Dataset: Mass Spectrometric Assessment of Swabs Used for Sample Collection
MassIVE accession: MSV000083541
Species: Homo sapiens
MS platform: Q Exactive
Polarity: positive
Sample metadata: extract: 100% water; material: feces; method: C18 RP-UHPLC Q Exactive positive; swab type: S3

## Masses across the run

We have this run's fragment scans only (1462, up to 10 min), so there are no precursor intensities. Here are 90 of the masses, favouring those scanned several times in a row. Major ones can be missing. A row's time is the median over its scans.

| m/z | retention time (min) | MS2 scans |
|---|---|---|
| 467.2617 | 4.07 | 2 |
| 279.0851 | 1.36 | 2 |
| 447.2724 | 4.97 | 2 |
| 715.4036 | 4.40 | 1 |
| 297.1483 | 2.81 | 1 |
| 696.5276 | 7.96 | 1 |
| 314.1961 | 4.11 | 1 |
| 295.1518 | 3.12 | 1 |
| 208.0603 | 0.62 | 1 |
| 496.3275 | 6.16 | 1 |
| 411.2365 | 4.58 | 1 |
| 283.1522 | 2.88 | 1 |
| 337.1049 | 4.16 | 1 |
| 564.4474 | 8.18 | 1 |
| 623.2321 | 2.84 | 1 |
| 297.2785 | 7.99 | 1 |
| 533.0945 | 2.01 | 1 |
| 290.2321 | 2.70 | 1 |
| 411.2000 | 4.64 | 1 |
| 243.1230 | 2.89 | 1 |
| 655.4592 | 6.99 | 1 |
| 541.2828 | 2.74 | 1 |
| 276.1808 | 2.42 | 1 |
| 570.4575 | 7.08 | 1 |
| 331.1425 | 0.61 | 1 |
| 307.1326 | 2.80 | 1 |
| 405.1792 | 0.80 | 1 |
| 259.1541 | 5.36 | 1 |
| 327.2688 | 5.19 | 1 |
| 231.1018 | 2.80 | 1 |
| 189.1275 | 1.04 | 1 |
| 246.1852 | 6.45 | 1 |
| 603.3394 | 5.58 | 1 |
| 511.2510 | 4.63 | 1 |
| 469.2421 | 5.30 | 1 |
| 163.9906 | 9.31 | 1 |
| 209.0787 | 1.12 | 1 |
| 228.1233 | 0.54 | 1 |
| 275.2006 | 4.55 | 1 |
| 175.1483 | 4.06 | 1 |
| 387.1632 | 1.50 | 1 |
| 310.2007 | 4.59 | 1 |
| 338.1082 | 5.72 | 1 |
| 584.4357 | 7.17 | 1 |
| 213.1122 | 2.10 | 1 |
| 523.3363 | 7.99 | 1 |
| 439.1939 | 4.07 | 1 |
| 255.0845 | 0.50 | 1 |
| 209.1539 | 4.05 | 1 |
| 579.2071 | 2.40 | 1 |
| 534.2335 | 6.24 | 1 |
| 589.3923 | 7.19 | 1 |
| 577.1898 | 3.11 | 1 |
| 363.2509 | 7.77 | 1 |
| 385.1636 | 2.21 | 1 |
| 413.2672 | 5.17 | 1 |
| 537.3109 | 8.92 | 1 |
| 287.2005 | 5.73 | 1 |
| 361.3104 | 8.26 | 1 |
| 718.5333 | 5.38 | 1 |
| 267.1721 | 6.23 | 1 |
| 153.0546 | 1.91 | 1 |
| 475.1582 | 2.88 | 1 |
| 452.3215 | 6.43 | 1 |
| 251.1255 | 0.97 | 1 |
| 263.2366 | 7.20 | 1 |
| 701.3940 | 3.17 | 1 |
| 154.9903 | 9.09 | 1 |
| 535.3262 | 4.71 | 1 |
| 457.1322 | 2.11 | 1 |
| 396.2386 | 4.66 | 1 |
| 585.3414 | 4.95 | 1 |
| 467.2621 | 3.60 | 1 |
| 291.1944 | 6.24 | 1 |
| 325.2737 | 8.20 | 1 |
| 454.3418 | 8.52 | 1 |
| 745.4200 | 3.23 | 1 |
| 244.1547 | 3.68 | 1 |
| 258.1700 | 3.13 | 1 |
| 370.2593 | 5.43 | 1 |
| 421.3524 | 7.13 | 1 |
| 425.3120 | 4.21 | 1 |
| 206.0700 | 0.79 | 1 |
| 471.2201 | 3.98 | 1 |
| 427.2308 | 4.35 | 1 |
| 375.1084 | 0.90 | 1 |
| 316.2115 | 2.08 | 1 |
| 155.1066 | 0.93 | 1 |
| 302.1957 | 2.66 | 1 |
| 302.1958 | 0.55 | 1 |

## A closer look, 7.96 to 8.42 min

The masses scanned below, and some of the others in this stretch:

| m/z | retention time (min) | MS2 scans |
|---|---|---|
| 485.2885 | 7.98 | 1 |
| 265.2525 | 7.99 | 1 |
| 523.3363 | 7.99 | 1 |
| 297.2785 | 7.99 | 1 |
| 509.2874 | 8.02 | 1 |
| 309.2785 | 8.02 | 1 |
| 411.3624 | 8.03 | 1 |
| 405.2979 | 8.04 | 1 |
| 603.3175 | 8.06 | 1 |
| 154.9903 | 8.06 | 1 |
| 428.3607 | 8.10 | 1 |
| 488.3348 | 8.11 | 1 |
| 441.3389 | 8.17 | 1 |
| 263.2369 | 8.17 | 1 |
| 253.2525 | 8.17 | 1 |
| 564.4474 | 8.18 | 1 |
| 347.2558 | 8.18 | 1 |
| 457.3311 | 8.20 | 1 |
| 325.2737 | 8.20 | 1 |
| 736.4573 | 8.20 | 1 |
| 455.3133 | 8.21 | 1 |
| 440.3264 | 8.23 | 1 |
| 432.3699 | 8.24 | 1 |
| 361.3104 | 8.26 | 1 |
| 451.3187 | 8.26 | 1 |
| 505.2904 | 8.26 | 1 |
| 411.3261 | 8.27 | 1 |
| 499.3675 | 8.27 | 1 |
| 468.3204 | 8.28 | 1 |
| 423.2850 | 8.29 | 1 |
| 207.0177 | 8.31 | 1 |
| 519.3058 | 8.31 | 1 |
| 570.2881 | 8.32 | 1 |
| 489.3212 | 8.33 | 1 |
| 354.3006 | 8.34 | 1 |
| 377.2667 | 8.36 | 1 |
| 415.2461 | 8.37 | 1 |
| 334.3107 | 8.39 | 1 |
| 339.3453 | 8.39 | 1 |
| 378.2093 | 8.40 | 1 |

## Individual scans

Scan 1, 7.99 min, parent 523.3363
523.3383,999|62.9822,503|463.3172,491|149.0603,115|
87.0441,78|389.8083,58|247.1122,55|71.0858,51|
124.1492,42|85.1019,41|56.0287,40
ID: Losses from the precursor: C2H4O2 to 463.3172. Fragments with one fitting formula: 87.0441 C4H7O2+, 85.1019 C6H13+, 71.0858 C5H11+.

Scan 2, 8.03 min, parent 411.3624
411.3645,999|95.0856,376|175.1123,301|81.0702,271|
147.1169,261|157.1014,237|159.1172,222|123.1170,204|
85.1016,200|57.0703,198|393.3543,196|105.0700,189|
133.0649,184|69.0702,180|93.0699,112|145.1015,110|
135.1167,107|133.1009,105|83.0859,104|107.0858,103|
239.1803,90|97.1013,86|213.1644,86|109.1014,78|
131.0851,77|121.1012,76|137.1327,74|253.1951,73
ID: Composition C29H47O+; not identified further. Estimated probability 1.00. Class: Steroids and steroid derivatives.
Annotated peaks: 57.0703 C4H9+; 69.0702 C5H9+; 81.0702 C6H9+; 83.0859 C6H11+; 85.1016 C6H13+; 93.0699 C7H9+; 95.0856 C7H11+; 97.1013 C7H13+; 105.0700 C8H9+; 107.0858 C8H11+; 109.1014 C8H13+; 121.1012 C9H13+; 123.1170 C9H15+; 131.0851 C10H11+; 133.0649 C9H9O+; 133.1009 C10H13+; 135.1167 C10H15+; 137.1327 C10H17+; 145.1015 C11H13+; 147.1169 C11H15+; 157.1014 C12H13+; 159.1172 C12H15+; 175.1123 C12H15O+; 213.1644 C16H21+; 239.1803 C18H23+; 253.1951 C19H25+; 411.3645 C29H47O+ precursor

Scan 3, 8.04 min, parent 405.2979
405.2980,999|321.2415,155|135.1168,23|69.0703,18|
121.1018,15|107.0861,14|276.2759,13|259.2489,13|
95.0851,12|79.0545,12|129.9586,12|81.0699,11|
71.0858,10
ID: Likely formula C23H42O4 ([M+Na]+, ion C23H42NaO4+). Estimated probability 0.93.
Annotated peaks: 69.0703 C5H9+; 71.0858 C5H11+; 79.0545 C6H7+; 81.0699 C6H9+; 95.0851 C7H11+; 107.0861 C8H11+; 121.1018 C9H13+; 135.1168 C10H15+; 405.2980 C23H42NaO4+ precursor

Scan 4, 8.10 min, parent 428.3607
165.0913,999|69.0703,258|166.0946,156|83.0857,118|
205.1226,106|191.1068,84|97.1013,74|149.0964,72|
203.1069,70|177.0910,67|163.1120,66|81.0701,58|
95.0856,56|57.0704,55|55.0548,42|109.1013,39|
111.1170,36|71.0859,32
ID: Fragments with one fitting formula: 163.1120 C11H15O+, 149.0964 C10H13O+, 97.1013 C7H13+, 95.0856 C7H11+, 83.0857 C6H11+, 81.0701 C6H9+, 69.0703 C5H9+, 57.0704 C4H9+.

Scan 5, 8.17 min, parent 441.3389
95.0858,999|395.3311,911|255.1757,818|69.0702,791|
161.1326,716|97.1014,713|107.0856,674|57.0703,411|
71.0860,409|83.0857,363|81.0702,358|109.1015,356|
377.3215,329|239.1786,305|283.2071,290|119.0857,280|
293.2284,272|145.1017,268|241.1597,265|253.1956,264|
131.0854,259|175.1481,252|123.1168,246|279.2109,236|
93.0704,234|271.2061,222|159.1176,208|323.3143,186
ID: Fragments with one fitting formula: 161.1326 C12H17+, 159.1176 C12H15+, 145.1017 C11H13+, 131.0854 C10H11+, 123.1168 C9H15+, 119.0857 C9H11+, 109.1015 C8H13+, 107.0856 C8H11+, 97.1014 C7H13+, 95.0858 C7H11+, 93.0704 C7H9+, 83.0857 C6H11+, 81.0702 C6H9+, 71.0860 C5H11+, 69.0702 C5H9+, 57.0703 C4H9+.

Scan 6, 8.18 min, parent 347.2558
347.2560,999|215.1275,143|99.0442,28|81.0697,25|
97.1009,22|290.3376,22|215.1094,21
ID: Composition C20H36NaO3+; not identified further. Another ion of the same compound would help confirm this.

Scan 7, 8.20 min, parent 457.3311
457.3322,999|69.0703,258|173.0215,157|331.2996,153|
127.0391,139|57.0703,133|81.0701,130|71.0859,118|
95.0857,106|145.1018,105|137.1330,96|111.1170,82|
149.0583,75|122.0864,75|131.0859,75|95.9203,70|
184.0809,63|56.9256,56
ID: Tentative composition C29H45O4+. Estimated probability 0.84.
Chance of each structure for C29H44O4 [M+H]+: CC(=O)OC1CC2(C)C(C(C)CCCC(C)C)CCC2C2CC3OC34CC=CC(=O)C4(C)C12, p=11%; not listed, p=89%
Annotated peaks: 57.0703 C4H9+; 69.0703 C5H9+; 71.0859 C5H11+; 81.0701 C6H9+; 95.0857 C7H11+; 111.1170 C8H15+; 127.0391 C6H7O3+; 131.0859 C10H11+; 137.1330 C10H17+; 145.1018 C11H13+; 331.2996 C23H39O+; 457.3322 C29H45O4+ precursor

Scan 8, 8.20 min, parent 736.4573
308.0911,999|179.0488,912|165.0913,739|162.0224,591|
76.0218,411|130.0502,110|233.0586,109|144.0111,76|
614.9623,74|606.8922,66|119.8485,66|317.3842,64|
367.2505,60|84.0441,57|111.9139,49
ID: Likely formula C39H65N3O8S ([M+H]+, ion C39H66N3O8S+). Estimated probability 0.95.
Annotated peaks: 76.0218 C2H6NS+; 84.0441 C4H6NO+; 130.0502 C5H8NO3+; 144.0111 C5H6NO2S+; 162.0224 C5H8NO3S+; 165.0913 C10H13O2+

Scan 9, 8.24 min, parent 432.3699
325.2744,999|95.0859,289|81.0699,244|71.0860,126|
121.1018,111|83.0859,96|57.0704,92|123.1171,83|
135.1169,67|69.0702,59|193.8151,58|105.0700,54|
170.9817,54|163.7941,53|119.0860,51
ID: Fragments with one fitting formula: 135.1169 C10H15+, 123.1171 C9H15+, 121.1018 C9H13+, 119.0860 C9H11+, 105.0700 C8H9+, 95.0859 C7H11+, 83.0859 C6H11+, 81.0699 C6H9+, 71.0860 C5H11+, 69.0702 C5H9+, 57.0704 C4H9+. Ranked ion formulas (unconfirmed): C24H50NO5+, score 0.10.

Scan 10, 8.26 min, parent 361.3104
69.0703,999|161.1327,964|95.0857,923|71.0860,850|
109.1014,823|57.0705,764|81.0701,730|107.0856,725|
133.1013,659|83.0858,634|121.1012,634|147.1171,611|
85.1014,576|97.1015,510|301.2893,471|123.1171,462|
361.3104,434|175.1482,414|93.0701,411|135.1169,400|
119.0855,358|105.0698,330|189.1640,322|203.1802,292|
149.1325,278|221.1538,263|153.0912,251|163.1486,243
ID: Tentative composition C24H41O2+. Estimated probability 0.77.
Annotated peaks: 57.0705 C4H9+; 69.0703 C5H9+; 71.0860 C5H11+; 81.0701 C6H9+; 83.0858 C6H11+; 85.1014 C6H13+; 93.0701 C7H9+; 95.0857 C7H11+; 97.1015 C7H13+; 105.0698 C8H9+; 107.0856 C8H11+; 109.1014 C8H13+; 119.0855 C9H11+; 121.1012 C9H13+; 123.1171 C9H15+; 133.1013 C10H13+; 135.1169 C10H15+; 147.1171 C11H15+; 149.1325 C11H17+; 153.0912 C9H13O2+; 161.1327 C12H17+; 163.1486 C12H19+; 175.1482 C13H19+; 189.1640 C14H21+; 203.1802 C15H23+; 221.1538 C14H21O2+; 301.2893 C22H37+; 361.3104 C24H41O2+ precursor

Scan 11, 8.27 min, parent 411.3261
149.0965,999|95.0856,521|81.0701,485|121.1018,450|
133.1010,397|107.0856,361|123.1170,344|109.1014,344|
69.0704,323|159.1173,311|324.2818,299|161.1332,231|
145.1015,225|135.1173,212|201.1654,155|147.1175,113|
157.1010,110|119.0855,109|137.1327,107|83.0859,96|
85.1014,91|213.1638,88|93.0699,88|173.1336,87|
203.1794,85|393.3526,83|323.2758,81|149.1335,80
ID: Composition C28H43O2+; not identified further. Estimated probability 0.99.
Annotated peaks: 69.0704 C5H9+; 81.0701 C6H9+; 83.0859 C6H11+; 85.1014 C6H13+; 93.0699 C7H9+; 95.0856 C7H11+; 107.0856 C8H11+; 109.1014 C8H13+; 119.0855 C9H11+; 121.1018 C9H13+; 123.1170 C9H15+; 133.1010 C10H13+; 135.1173 C10H15+; 137.1327 C10H17+; 145.1015 C11H13+; 147.1175 C11H15+; 149.0965 C10H13O+; 149.1335 C11H17+; 157.1010 C12H13+; 159.1173 C12H15+; 161.1332 C12H17+; 173.1336 C13H17+; 203.1794 C15H23+; 213.1638 C16H21+; 324.2818 C24H36+•

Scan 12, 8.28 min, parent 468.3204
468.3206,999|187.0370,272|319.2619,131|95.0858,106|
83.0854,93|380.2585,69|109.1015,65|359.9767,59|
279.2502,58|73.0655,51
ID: Fragments with one fitting formula: 109.1015 C8H13+, 95.0858 C7H11+, 83.0854 C6H11+, 73.0655 C4H9O+.

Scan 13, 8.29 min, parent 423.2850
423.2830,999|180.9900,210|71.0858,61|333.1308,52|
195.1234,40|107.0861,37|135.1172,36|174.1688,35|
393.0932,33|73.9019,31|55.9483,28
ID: Fragments with one fitting formula: 135.1172 C10H15+, 107.0861 C8H11+, 71.0858 C5H11+. Ranked ion formulas (unconfirmed): C21H44O6P+, score 0.16.

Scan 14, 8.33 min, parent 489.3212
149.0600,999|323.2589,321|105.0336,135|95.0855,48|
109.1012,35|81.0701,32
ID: Tentative composition C29H45O6+. Estimated probability 0.68.
Annotated peaks: 95.0855 C7H11+; 105.0336 C7H5O+; 149.0600 C9H9O2+; 323.2589 C20H35O3+

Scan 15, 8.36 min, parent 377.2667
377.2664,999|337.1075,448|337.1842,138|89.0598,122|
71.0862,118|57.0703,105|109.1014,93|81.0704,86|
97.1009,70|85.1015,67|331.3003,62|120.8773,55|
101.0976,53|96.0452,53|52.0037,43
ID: Tentative composition C21H38NaO4+. Another ion of the same compound would help confirm this.

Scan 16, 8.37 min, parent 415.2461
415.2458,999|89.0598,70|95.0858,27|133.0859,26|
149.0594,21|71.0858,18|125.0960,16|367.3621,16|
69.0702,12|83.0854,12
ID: Tentative composition C23H36NaO5+. Another ion of the same compound would help confirm this. Estimated probability 0.55.
Annotated peaks: 69.0702 C5H9+; 71.0858 C5H11+; 83.0854 C6H11+; 95.0858 C7H11+; 125.0960 C8H13O+; 149.0594 C9H9O2+; 415.2458 C23H36NaO5+ precursor

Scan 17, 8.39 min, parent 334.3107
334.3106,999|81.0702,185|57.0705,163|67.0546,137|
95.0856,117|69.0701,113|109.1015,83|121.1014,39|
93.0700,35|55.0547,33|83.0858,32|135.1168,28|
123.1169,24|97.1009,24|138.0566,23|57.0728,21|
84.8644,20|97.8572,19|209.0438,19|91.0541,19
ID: Composition C22H40NO+; not identified further. Estimated probability 1.00. Class: Fatty Acyls.
Annotated peaks: 55.0547 C4H7+; 57.0705 C4H9+; 67.0546 C5H7+; 69.0701 C5H9+; 81.0702 C6H9+; 83.0858 C6H11+; 91.0541 C7H7+; 93.0700 C7H9+; 95.0856 C7H11+; 97.1009 C7H13+; 109.1015 C8H13+; 121.1014 C9H13+; 123.1169 C9H15+; 135.1168 C10H15+; 334.3106 C22H40NO+ precursor

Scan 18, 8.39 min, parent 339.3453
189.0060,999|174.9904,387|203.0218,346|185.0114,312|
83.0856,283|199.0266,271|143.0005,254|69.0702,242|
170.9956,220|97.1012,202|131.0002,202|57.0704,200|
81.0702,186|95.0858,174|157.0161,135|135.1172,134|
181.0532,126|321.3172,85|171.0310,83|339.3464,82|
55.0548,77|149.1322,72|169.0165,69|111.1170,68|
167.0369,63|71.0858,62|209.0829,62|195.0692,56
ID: Fragments with one fitting formula: 135.1172 C10H15+, 111.1170 C8H15+, 97.1012 C7H13+, 95.0858 C7H11+, 83.0856 C6H11+, 81.0702 C6H9+, 71.0858 C5H11+, 69.0702 C5H9+, 57.0704 C4H9+, 55.0548 C4H7+.

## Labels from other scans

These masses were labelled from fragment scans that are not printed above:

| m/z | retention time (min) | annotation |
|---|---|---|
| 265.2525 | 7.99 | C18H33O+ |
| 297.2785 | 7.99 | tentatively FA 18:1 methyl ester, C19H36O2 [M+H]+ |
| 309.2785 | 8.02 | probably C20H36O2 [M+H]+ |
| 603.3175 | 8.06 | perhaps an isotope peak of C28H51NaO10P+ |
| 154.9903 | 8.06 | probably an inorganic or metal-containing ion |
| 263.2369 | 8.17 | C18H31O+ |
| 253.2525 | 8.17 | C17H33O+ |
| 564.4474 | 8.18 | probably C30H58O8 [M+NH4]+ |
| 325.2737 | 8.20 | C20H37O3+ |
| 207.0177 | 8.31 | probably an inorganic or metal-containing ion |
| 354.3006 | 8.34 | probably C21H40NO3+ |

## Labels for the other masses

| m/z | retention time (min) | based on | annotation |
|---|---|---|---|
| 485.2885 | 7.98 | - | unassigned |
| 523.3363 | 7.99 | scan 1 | unassigned |
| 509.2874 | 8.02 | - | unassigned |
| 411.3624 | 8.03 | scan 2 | C29H47O+ |
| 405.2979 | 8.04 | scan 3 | probably C23H42O4 [M+Na]+ |
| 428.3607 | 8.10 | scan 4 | unassigned |
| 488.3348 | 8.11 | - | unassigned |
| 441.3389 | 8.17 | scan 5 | unassigned |
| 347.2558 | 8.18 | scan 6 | probably C20H36NaO3+ |
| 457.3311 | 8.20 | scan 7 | tentatively C29H45O4+ |
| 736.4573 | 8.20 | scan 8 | probably C39H65N3O8S [M+H]+ |
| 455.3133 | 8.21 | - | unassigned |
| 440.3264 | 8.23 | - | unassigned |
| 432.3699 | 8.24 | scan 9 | unassigned |
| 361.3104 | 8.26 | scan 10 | tentatively C24H41O2+ |
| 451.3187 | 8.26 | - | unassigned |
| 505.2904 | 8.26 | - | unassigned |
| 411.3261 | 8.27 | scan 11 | C28H43O2+ |
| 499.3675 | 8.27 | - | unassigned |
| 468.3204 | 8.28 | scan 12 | unassigned |
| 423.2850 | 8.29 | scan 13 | unassigned |
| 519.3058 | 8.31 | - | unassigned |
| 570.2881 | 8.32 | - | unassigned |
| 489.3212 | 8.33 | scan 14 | tentatively C29H45O6+ |
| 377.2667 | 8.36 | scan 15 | tentatively C21H38NaO4+ |
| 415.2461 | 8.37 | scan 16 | tentatively C23H36NaO5+ |
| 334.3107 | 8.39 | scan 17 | C22H40NO+ |
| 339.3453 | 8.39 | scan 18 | unassigned |
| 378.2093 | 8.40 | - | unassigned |